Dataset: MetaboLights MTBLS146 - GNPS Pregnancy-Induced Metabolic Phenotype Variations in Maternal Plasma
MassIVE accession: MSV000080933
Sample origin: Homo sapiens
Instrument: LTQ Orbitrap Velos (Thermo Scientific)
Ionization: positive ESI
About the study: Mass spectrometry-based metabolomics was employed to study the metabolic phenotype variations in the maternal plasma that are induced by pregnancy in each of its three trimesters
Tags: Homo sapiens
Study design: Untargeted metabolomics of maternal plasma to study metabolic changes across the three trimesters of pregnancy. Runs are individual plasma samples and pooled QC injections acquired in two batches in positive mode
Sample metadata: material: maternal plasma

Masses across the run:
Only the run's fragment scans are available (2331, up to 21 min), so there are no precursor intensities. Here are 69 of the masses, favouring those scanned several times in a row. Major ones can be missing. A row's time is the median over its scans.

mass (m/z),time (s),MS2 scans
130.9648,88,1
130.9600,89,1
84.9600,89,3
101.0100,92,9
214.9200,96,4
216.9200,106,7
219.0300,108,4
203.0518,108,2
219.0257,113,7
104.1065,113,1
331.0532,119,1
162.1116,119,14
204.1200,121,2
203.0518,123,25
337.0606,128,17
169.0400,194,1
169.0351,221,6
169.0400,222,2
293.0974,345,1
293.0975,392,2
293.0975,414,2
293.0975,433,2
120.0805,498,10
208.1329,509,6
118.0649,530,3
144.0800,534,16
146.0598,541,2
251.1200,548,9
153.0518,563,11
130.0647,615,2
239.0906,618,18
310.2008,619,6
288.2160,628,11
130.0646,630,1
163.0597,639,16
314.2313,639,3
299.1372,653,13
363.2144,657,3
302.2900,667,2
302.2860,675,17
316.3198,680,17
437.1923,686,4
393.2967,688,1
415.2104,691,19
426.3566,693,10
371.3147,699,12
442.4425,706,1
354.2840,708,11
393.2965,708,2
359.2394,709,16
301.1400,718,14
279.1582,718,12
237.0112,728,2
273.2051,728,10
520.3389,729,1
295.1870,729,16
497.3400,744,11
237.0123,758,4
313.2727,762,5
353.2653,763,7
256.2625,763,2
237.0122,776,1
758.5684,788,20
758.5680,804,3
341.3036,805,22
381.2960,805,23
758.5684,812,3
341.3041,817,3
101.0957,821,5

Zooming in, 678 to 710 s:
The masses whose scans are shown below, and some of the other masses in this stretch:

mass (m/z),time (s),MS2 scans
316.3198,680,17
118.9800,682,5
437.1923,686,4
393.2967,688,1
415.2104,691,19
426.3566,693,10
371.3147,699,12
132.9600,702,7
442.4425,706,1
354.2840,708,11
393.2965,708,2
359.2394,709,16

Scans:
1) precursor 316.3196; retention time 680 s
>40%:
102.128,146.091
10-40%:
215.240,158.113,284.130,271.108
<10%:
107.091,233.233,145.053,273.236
Ion formula probably C19H42NO2+. A better scan would help confirm this. Much of the strong signal is not assigned to this ion.

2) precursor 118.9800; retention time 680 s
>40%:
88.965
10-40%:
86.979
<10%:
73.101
Reads as inorganic or metal-containing ion. A better scan would help confirm this. (p = 0.78)

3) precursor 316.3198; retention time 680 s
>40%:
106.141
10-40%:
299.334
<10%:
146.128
Ion formula probably C19H42NO2+. A better scan would help confirm this. Much of the strong signal is not assigned to this ion.

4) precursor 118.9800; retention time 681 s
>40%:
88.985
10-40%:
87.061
Reads as inorganic or metal-containing ion. A better scan would help confirm this. (p = 0.78)

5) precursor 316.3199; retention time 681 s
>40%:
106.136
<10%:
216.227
Ion formula probably C19H42NO2+. A better scan would help confirm this. Much of the strong signal is not assigned to this ion.

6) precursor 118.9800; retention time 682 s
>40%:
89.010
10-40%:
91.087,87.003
Reads as inorganic or metal-containing ion. A better scan would help confirm this. (p = 0.78)

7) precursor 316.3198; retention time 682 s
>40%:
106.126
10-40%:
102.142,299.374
Ion formula probably C19H42NO2+. A better scan would help confirm this. Much of the strong signal is not assigned to this ion.

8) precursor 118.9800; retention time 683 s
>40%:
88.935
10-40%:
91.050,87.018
Reads as inorganic or metal-containing ion. A better scan would help confirm this. (p = 0.78)

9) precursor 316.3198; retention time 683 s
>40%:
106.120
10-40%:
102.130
Ion formula probably C19H42NO2+. A better scan would help confirm this. Much of the strong signal is not assigned to this ion.

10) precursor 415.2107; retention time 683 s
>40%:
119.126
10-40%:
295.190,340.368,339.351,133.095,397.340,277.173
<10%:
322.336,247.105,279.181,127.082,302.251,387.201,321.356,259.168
Ion formula probably C22H32NaO6+. A better scan would help confirm this. Much of the strong signal is not assigned to this ion.

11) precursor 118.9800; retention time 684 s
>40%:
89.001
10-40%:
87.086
Reads as inorganic or metal-containing ion. A better scan would help confirm this. (p = 0.78)

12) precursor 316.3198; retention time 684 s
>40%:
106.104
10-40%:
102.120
Ion formula probably C19H42NO2+. A better scan would help confirm this. Much of the strong signal is not assigned to this ion.

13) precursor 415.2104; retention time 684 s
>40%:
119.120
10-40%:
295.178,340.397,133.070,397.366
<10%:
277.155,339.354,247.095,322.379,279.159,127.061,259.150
Ion formula probably C24H31O6+. A better scan would help confirm this. Much of the strong signal is not assigned to this ion.

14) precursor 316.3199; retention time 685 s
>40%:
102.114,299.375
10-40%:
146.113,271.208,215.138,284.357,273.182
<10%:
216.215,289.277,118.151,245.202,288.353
Ion formula probably C19H42NO2+. A better scan would help confirm this. Much of the strong signal is not assigned to this ion.

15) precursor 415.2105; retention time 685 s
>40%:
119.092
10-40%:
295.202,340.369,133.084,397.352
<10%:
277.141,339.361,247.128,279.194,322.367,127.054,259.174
Ion formula probably C24H31O6+. A better scan would help confirm this.

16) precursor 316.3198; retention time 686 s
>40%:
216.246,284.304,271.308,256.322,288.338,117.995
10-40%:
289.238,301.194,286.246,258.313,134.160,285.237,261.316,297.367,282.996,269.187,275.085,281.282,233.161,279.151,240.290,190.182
Ion formula probably C19H42NO2+. A better scan would help confirm this. Much of the strong signal is not assigned to this ion.

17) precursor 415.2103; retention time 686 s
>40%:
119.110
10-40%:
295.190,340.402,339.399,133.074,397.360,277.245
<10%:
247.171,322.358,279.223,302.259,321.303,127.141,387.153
Ion formula probably C24H31O6+. A better scan would help confirm this. Much of the strong signal is not assigned to this ion.

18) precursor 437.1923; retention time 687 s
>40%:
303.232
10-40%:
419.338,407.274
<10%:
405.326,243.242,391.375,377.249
Ion formula probably C24H30NaO6+. Another ion of the same compound would help confirm this. Much of the strong signal is not assigned to this ion.

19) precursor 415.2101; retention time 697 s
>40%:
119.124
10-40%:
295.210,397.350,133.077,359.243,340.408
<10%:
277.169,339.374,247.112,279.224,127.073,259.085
Ion formula probably C24H31O6+. A better scan would help confirm this. Much of the strong signal is not assigned to this ion.

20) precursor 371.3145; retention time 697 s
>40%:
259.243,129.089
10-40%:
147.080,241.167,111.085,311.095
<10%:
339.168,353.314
Ion formula probably C22H43O4+. A better scan would help confirm this. (p = 0.75).
Fragment ions: 259.243: C19H31+ | 147.080: C10H11O+

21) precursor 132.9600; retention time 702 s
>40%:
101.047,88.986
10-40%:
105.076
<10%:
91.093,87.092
Reads as inorganic or metal-containing ion. A better scan would help confirm this. (p = 0.78)

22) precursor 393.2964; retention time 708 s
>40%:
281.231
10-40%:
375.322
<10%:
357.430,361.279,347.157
Ion formula probably C22H42NaO4+. Another ion of the same compound would help confirm this. Much of the strong signal is not assigned to this ion.

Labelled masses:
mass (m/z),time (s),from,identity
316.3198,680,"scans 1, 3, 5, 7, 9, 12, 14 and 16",tentatively C19H42NO2+ (the spectrum may be mixed)
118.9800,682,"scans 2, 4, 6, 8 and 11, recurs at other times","probably an inorganic or metal-containing ion (perhaps background, or a peak's tail)"
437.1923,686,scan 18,tentatively C24H30NaO6+ (the spectrum may be mixed)
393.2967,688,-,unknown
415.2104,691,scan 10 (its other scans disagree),tentatively C22H32NaO6+ (the spectrum may be mixed)
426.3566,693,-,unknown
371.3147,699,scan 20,tentatively C22H43O4+
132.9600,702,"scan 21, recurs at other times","probably an inorganic or metal-containing ion (perhaps background, or a peak's tail)"
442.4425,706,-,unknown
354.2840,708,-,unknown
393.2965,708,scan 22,tentatively C22H42NaO4+ (the spectrum may be mixed)
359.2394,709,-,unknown